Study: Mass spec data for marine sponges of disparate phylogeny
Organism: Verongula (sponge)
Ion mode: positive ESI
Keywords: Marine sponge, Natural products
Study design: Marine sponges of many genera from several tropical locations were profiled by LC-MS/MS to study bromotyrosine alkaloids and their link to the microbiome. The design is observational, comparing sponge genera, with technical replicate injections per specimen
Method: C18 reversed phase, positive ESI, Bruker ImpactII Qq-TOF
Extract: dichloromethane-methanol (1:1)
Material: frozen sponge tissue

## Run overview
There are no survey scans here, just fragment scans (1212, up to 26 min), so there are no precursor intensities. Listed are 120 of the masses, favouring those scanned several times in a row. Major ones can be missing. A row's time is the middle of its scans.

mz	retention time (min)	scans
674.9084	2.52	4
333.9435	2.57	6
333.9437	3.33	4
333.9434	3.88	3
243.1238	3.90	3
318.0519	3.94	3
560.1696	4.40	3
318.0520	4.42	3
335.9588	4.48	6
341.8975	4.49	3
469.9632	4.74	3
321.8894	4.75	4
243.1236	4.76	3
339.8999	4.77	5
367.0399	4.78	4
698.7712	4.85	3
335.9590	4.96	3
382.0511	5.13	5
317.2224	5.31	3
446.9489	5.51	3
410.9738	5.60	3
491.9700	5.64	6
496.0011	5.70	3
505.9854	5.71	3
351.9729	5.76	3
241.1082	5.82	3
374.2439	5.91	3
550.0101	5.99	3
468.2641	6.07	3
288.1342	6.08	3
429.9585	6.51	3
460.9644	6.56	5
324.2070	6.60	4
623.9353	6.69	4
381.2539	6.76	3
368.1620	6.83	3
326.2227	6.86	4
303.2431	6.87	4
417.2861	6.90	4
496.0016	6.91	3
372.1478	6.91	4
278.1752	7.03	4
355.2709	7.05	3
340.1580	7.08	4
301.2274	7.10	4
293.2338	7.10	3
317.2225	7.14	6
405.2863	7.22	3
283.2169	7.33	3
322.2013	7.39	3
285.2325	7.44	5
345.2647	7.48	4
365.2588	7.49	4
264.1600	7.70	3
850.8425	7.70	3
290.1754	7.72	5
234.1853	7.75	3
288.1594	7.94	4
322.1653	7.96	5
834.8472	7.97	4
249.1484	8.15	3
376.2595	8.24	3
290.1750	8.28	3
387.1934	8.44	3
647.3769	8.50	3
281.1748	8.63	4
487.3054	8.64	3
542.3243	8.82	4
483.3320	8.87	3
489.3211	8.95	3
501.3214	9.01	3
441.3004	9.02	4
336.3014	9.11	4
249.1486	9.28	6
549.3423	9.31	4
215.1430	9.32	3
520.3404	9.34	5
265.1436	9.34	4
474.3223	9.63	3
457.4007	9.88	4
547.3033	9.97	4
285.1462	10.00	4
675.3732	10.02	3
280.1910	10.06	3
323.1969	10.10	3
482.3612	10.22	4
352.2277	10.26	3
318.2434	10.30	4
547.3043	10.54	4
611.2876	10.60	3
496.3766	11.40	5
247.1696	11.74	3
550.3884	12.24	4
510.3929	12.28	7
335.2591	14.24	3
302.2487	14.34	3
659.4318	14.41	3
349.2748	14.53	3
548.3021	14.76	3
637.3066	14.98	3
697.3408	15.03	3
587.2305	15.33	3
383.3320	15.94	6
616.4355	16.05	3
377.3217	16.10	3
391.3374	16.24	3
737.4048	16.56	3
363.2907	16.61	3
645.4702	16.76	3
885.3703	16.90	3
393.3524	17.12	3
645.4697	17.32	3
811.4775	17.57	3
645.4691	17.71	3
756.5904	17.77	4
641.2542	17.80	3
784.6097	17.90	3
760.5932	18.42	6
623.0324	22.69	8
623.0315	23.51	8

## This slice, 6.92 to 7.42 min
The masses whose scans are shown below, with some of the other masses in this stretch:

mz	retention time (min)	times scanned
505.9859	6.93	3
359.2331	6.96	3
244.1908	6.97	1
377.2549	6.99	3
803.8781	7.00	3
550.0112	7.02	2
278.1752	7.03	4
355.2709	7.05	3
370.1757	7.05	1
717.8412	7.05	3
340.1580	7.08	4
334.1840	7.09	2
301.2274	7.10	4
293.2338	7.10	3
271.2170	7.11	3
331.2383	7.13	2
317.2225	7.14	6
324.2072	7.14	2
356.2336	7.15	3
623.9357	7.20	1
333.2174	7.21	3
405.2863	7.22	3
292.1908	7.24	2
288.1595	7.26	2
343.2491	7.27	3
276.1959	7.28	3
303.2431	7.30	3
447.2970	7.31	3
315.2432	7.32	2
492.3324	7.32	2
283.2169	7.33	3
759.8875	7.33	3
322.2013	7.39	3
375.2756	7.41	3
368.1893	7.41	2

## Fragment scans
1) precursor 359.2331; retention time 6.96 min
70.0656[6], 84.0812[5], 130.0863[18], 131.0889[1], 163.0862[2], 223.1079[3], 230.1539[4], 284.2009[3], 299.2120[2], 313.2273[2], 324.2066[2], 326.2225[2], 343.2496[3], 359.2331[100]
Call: Likely formula C21H30N2O3 ([M+H]+, ion C21H31N2O3+).
Peak assignments: m/z 70.0656 C4H8N+; m/z 84.0812 C5H10N+; m/z 130.0863 C6H12NO2+; m/z 163.0862 C9H11N2O+; m/z 223.1079 C11H15N2O3+; m/z 230.1539 C15H20NO+; m/z 284.2009 C19H26NO+ (loss of C2H5NO2); m/z 299.2120 C19H27N2O+ (loss of C2H4O2); m/z 313.2273 C20H29N2O+ (loss of CH2O2); m/z 359.2331 C21H31N2O3+ (precursor)

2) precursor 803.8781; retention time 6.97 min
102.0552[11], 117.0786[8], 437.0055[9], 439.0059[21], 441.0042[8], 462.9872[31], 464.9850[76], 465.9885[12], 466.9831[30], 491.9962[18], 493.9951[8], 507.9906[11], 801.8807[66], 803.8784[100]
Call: Small ions: 102.0552 C4H8NO2+.

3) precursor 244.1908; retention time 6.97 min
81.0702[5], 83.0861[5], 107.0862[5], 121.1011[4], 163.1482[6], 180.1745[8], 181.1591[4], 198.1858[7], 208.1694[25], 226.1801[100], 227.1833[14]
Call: Likely formula C13H25NO3 ([M+H]+, ion C13H26NO3+).
Peak assignments: m/z 81.0702 C6H9+; m/z 83.0861 C6H11+; m/z 107.0862 C8H11+; m/z 121.1011 C9H13+; m/z 163.1482 C12H19+; m/z 180.1745 C12H22N+ (loss of CH2O2 + H2O); m/z 181.1591 C12H21O+ (loss of CH5NO2); m/z 198.1858 C12H24NO+ (loss of CH2O2); m/z 208.1694 C13H22NO+ (loss of 2 H2O); m/z 226.1801 C13H24NO2+ (loss of H2O)
Possible structures for C13H25NO3 [M+H]+ (probability): 13-amino-13-oxotridecanoic acid, NC(=O)CCCCCCCCCCCC(=O)O (in silico) 0.21; other 0.79

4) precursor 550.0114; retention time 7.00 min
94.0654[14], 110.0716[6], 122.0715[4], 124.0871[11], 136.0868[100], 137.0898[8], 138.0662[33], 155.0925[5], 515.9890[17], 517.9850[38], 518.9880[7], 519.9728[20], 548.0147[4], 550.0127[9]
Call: Precursor loses CH4O to 517.9850. Small ions: 155.0925 C6H11N4O+, 138.0662 C6H8N3O+, 136.0868 C7H10N3+, 124.0871 C6H10N3+, 110.0716 C5H8N3+, 94.0654 C6H8N+.

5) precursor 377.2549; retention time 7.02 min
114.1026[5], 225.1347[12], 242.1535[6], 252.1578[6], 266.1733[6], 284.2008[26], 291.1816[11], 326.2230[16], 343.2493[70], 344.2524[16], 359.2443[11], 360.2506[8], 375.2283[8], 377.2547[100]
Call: Ion formula probably C18H34N4NaO3+. This ion alone may not settle the call.

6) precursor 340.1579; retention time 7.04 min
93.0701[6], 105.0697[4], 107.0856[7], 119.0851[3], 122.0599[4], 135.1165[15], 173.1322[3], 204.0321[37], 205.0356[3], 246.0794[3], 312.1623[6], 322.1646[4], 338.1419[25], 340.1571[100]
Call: Ion formula probably C17H26NO4S+.
Peak assignments: m/z 93.0701 C7H9+; m/z 105.0697 C8H9+; m/z 107.0856 C8H11+; m/z 119.0851 C9H11+; m/z 122.0599 C7H8NO+; m/z 135.1165 C10H15+; m/z 173.1322 C13H17+; m/z 204.0321 C7H10NO4S+; m/z 246.0794 C10H16NO4S+ (loss of C7H10); m/z 312.1623 C16H26NO3S+ (loss of CO); m/z 340.1571 C17H26NO4S+ (precursor)

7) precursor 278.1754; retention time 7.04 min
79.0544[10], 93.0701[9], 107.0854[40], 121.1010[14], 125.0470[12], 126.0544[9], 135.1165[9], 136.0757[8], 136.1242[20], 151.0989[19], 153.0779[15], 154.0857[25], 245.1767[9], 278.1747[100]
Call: Likely formula C16H23NO3 ([M+H]+, ion C16H24NO3+).
Peak assignments: m/z 79.0544 C6H7+; m/z 93.0701 C7H9+; m/z 107.0854 C8H11+; m/z 121.1010 C9H13+; m/z 125.0470 C6H7NO2+•; m/z 126.0544 C6H8NO2+; m/z 135.1165 C10H15+; m/z 136.0757 C8H10NO+; m/z 151.0989 C9H13NO+•; m/z 153.0779 C8H11NO2+•; m/z 154.0857 C8H12NO2+; m/z 278.1747 C16H24NO3+ (precursor)

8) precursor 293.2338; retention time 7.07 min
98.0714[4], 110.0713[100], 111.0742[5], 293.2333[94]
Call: Likely formula C16H28N4O ([M+H]+, ion C16H29N4O+).
Peak assignments: m/z 98.0714 C4H8N3+; m/z 110.0713 C5H8N3+; m/z 293.2333 C16H29N4O+ (precursor)

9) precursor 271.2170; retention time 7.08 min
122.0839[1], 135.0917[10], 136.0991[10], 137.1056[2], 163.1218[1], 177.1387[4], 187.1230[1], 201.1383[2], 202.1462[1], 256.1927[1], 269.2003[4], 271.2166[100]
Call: Likely formula C18H26N2 ([M+H]+, ion C18H27N2+).
Peak assignments: m/z 122.0839 C7H10N2+•; m/z 135.0917 C8H11N2+; m/z 136.0991 C8H12N2+•; m/z 177.1387 C11H17N2+ (loss of C7H10); m/z 187.1230 C12H15N2+ (loss of C6H12); m/z 201.1383 C13H17N2+ (loss of C5H10); m/z 202.1462 C13H18N2+•; m/z 256.1927 C17H24N2+•; m/z 271.2166 C18H27N2+ (precursor)

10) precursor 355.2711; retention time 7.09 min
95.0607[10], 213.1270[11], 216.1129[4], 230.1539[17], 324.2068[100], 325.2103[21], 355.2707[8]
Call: Composition C18H35N4O3+; not identified further. This scan alone may not settle the call. Much of the strong signal is not assigned to this ion.

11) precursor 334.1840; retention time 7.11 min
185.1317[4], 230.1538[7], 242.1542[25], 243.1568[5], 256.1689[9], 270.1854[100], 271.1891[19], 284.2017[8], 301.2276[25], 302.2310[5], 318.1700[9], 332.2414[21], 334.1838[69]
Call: Ranked ion formulas (unconfirmed): C19H28NO2S+ 0.23.

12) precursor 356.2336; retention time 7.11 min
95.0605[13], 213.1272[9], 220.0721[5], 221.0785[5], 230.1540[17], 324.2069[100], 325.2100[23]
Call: Likely formula C21H29N3O2 ([M+H]+, ion C21H30N3O2+).
Peak assignments: m/z 95.0605 C5H7N2+; m/z 213.1272 C15H17O+; m/z 230.1540 C15H20NO+; m/z 324.2069 C20H26N3O+ (loss of CH4O)

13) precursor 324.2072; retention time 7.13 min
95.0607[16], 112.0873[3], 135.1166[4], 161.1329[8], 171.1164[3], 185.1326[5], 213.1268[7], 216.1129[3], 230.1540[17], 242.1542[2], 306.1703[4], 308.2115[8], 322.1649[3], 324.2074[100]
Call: Composition C20H26N3O+; not identified further.
Peak assignments: m/z 95.0607 C5H7N2+; m/z 112.0873 C5H10N3+; m/z 135.1166 C10H15+; m/z 161.1329 C12H17+; m/z 171.1164 C13H15+; m/z 185.1326 C14H17+; m/z 216.1129 C12H14N3O+; m/z 230.1540 C15H20NO+ (loss of C5H6N2); m/z 242.1542 C16H20NO+ (loss of C4H6N2); m/z 324.2074 C20H26N3O+ (precursor)

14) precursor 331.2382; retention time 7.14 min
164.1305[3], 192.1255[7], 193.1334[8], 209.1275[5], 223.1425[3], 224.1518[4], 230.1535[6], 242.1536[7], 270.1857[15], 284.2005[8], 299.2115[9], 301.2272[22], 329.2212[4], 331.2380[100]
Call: Likely formula C20H30N2O2 ([M+H]+, ion C20H31N2O2+).
Peak assignments: m/z 164.1305 C10H16N2+•; m/z 192.1255 C11H16N2O+•; m/z 193.1334 C11H17N2O+; m/z 224.1518 C12H20N2O2+•; m/z 230.1535 C15H20NO+; m/z 242.1536 C16H20NO+ (loss of C4H11NO); m/z 270.1857 C18H24NO+ (loss of C2H7NO); m/z 284.2005 C19H26NO+ (loss of CH5NO); m/z 299.2115 C19H27N2O+ (loss of CH4O); m/z 301.2272 C19H29N2O+ (loss of CH2O); m/z 331.2380 C20H31N2O2+ (precursor)

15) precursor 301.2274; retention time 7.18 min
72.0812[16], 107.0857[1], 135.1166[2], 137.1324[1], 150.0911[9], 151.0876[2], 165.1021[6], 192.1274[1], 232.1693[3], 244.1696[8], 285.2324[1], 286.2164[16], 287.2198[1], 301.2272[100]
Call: Composition C19H29N2O+; not identified further. This scan alone may not settle the call.
Peak assignments: m/z 72.0812 C4H10N+; m/z 107.0857 C8H11+; m/z 135.1166 C10H15+; m/z 137.1324 C10H17+; m/z 150.0911 C9H12NO+; m/z 151.0876 C8H11N2O+; m/z 165.1021 C9H13N2O+; m/z 232.1693 C15H22NO+ (loss of C4H7N); m/z 244.1696 C16H22NO+ (loss of C3H7N); m/z 301.2272 C19H29N2O+ (precursor)

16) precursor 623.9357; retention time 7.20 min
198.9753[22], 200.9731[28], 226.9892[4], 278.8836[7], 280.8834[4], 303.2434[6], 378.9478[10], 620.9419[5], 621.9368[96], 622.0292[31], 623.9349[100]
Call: Reads as inorganic or metal-containing ion.

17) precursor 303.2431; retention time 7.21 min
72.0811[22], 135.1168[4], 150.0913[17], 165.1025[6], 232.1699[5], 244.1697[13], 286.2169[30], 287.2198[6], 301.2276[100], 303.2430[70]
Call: Likely formula C19H30N2O ([M+H]+, ion C19H31N2O+).

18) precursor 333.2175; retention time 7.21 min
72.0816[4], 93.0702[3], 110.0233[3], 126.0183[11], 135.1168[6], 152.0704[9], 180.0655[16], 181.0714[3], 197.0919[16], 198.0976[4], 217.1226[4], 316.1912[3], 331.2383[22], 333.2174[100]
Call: Composition C19H29N2O3+; not identified further. This ion alone may not settle the call.
Peak assignments: m/z 72.0816 C4H10N+; m/z 93.0702 C7H9+; m/z 110.0233 C5H4NO2+; m/z 126.0183 C5H4NO3+; m/z 135.1168 C10H15+; m/z 152.0704 C8H10NO2+; m/z 180.0655 C9H10NO3+; m/z 197.0919 C9H13N2O3+; m/z 217.1226 C14H17O2+; m/z 316.1912 C19H26NO3+ (loss of NH3); m/z 333.2174 C19H29N2O3+ (precursor)

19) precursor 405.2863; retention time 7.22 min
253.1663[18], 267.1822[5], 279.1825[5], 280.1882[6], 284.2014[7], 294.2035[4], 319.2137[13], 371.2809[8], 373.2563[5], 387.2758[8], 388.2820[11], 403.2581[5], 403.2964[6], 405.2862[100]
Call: Ion formula probably C22H37N4O3+.
Peak assignments: m/z 253.1663 C12H21N4O2+; m/z 267.1822 C13H23N4O2+; m/z 279.1825 C14H23N4O2+; m/z 284.2014 C19H26NO+; m/z 319.2137 C17H27N4O2+ (loss of C5H10O); m/z 387.2758 C22H35N4O2+ (loss of H2O); m/z 405.2862 C22H37N4O3+ (precursor)

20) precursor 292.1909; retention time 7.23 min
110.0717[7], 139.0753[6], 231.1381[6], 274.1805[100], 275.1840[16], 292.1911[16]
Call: Likely formula C17H25NO3 ([M+H]+, ion C17H26NO3+).
Peak assignments: m/z 139.0753 C8H11O2+; m/z 231.1381 C15H19O2+ (loss of C2H7NO); m/z 274.1805 C17H24NO2+ (loss of H2O); m/z 292.1911 C17H26NO3+ (precursor)

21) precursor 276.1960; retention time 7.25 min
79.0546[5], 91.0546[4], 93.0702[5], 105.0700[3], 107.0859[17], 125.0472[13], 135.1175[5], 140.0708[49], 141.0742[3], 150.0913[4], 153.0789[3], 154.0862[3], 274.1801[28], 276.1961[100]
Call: Likely formula C17H25NO2 ([M+H]+, ion C17H26NO2+).
Peak assignments: m/z 79.0546 C6H7+; m/z 91.0546 C7H7+; m/z 93.0702 C7H9+; m/z 105.0700 C8H9+; m/z 107.0859 C8H11+; m/z 125.0472 C6H7NO2+•; m/z 135.1175 C10H15+; m/z 140.0708 C7H10NO2+; m/z 150.0913 C9H12NO+; m/z 154.0862 C8H12NO2+; m/z 276.1961 C17H26NO2+ (precursor)

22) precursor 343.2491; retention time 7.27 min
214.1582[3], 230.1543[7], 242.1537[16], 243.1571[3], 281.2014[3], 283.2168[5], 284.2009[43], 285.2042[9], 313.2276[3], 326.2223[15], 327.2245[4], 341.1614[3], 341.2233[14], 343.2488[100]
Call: Likely formula C20H30N4O ([M+H]+, ion C20H31N4O+).
Peak assignments: m/z 230.1543 C15H20NO+; m/z 242.1537 C16H20NO+; m/z 281.2014 C19H25N2+ (loss of CH6N2O); m/z 283.2168 C19H27N2+ (loss of CH4N2O); m/z 284.2009 C19H26NO+ (loss of CH5N3); m/z 326.2223 C20H28N3O+ (loss of NH3); m/z 343.2488 C20H31N4O+ (precursor)

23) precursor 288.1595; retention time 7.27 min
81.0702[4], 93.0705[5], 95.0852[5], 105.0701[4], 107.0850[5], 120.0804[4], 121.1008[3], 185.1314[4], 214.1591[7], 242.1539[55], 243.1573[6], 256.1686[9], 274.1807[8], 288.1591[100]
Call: Composition C17H22NO3+; not identified further.
Peak assignments: m/z 81.0702 C6H9+; m/z 93.0705 C7H9+; m/z 95.0852 C7H11+; m/z 105.0701 C8H9+; m/z 107.0850 C8H11+; m/z 120.0804 C8H10N+; m/z 121.1008 C9H13+; m/z 214.1591 C15H20N+ (loss of C2H2O3); m/z 242.1539 C16H20NO+ (loss of CH2O2); m/z 288.1591 C17H22NO3+ (precursor)

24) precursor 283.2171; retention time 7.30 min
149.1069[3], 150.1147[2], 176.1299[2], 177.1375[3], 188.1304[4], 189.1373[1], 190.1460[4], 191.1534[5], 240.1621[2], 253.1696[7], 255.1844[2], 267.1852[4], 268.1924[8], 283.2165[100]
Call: Small ions: 149.1069 C9H13N2+.

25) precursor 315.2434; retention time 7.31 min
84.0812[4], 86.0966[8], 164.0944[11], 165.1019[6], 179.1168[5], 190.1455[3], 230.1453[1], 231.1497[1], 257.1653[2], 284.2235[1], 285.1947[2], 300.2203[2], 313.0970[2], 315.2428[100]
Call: Ion formula probably C20H31N2O+.
Peak assignments: m/z 84.0812 C5H10N+; m/z 86.0966 C5H12N+; m/z 164.0944 C9H12N2O+•; m/z 165.1019 C9H13N2O+; m/z 231.1497 C14H19N2O+ (loss of C6H12); m/z 257.1653 C16H21N2O+ (loss of C4H10); m/z 300.2203 C19H28N2O+•; m/z 315.2428 C20H31N2O+ (precursor)

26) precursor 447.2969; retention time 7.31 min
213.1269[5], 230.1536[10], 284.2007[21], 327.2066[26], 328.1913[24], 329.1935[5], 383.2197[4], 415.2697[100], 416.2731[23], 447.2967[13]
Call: Likely formula C24H38N4O4 ([M+H]+, ion C24H39N4O4+).
Peak assignments: m/z 230.1536 C15H20NO+; m/z 284.2007 C19H26NO+; m/z 327.2066 C20H27N2O2+; m/z 328.1913 C20H26NO3+; m/z 415.2697 C23H35N4O3+ (loss of CH4O); m/z 447.2967 C24H39N4O4+ (precursor)

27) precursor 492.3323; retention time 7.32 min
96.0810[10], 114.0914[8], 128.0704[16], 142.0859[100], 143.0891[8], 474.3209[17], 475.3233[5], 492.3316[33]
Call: Ion formula probably C28H46NO6+.
Peak assignments: m/z 96.0810 C6H10N+; m/z 114.0914 C6H12NO+; m/z 128.0704 C6H10NO2+; m/z 142.0859 C7H12NO2+; m/z 474.3209 C28H44NO5+ (loss of H2O); m/z 492.3316 C28H46NO6+ (precursor)

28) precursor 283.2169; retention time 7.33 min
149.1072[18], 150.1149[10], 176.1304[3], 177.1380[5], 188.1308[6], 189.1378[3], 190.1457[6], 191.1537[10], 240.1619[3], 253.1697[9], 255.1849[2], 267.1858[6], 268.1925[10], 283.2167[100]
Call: Composition C19H27N2+; not identified further.
Peak assignments: m/z 149.1072 C9H13N2+; m/z 150.1149 C9H14N2+•; m/z 176.1304 C11H16N2+•; m/z 188.1308 C12H16N2+•; m/z 191.1537 C12H19N2+ (loss of C7H8); m/z 240.1619 C16H20N2+•; m/z 253.1697 C17H21N2+ (loss of C2H6); m/z 255.1849 C17H23N2+ (loss of C2H4); m/z 267.1858 C18H23N2+ (loss of CH4); m/z 283.2167 C19H27N2+ (precursor)

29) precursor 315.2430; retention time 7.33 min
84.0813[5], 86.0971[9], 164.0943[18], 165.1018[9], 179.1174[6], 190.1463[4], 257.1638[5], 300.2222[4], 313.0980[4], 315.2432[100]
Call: Ion formula probably C20H31N2O+.
Peak assignments: m/z 84.0813 C5H10N+; m/z 86.0971 C5H12N+; m/z 164.0943 C9H12N2O+•; m/z 165.1018 C9H13N2O+; m/z 179.1174 C10H15N2O+; m/z 190.1463 C12H18N2+•; m/z 315.2432 C20H31N2O+ (precursor)

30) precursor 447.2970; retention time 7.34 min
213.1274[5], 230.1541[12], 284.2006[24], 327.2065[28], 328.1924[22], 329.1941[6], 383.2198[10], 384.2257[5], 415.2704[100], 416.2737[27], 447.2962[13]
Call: Likely formula C24H38N4O4 ([M+H]+, ion C24H39N4O4+). Likely class: Prenol lipids.
Peak assignments: m/z 213.1274 C15H17O+; m/z 230.1541 C15H20NO+; m/z 284.2006 C19H26NO+; m/z 327.2065 C20H27N2O2+; m/z 328.1924 C20H26NO3+; m/z 415.2704 C23H35N4O3+ (loss of CH4O); m/z 447.2962 C24H39N4O4+ (precursor)

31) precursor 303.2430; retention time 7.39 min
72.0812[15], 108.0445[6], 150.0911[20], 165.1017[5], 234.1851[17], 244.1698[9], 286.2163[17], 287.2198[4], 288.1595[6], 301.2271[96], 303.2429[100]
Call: Ion formula probably C19H31N2O+.

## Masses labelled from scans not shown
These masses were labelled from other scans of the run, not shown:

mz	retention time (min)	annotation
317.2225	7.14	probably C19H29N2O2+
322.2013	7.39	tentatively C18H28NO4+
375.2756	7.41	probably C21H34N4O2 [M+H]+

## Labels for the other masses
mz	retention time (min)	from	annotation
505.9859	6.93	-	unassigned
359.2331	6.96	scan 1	probably C21H30N2O3 [M+H]+
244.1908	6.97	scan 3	probably C13H25NO3 [M+H]+
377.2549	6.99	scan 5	tentatively C18H34N4NaO3+
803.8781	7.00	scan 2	unassigned
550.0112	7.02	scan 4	unassigned
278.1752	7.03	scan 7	probably C16H23NO3 [M+H]+
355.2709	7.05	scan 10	probably C18H35N4O3+ (the spectrum may be mixed)
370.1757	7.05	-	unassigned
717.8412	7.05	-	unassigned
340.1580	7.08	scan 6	tentatively C17H26NO4S+
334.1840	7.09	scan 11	unassigned
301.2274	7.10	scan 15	probably C19H29N2O+
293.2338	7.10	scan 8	probably C16H28N4O [M+H]+
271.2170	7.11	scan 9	probably C18H26N2 [M+H]+
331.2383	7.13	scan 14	probably C20H30N2O2 [M+H]+
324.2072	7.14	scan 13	C20H26N3O+
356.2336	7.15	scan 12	probably C21H29N3O2 [M+H]+
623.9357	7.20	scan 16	probably an inorganic or metal-containing ion
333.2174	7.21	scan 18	probably C19H29N2O3+
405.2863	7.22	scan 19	tentatively C22H37N4O3+
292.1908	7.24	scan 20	probably C17H25NO3 [M+H]+
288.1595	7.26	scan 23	C17H22NO3+
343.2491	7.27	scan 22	probably C20H30N4O [M+H]+
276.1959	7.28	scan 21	probably C17H25NO2 [M+H]+
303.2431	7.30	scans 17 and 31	probably C19H30N2O [M+H]+
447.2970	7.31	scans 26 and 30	probably C24H38N4O4 [M+H]+
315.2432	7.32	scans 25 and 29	tentatively C20H31N2O+
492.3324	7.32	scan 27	tentatively C28H46NO6+
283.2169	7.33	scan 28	C19H27N2+
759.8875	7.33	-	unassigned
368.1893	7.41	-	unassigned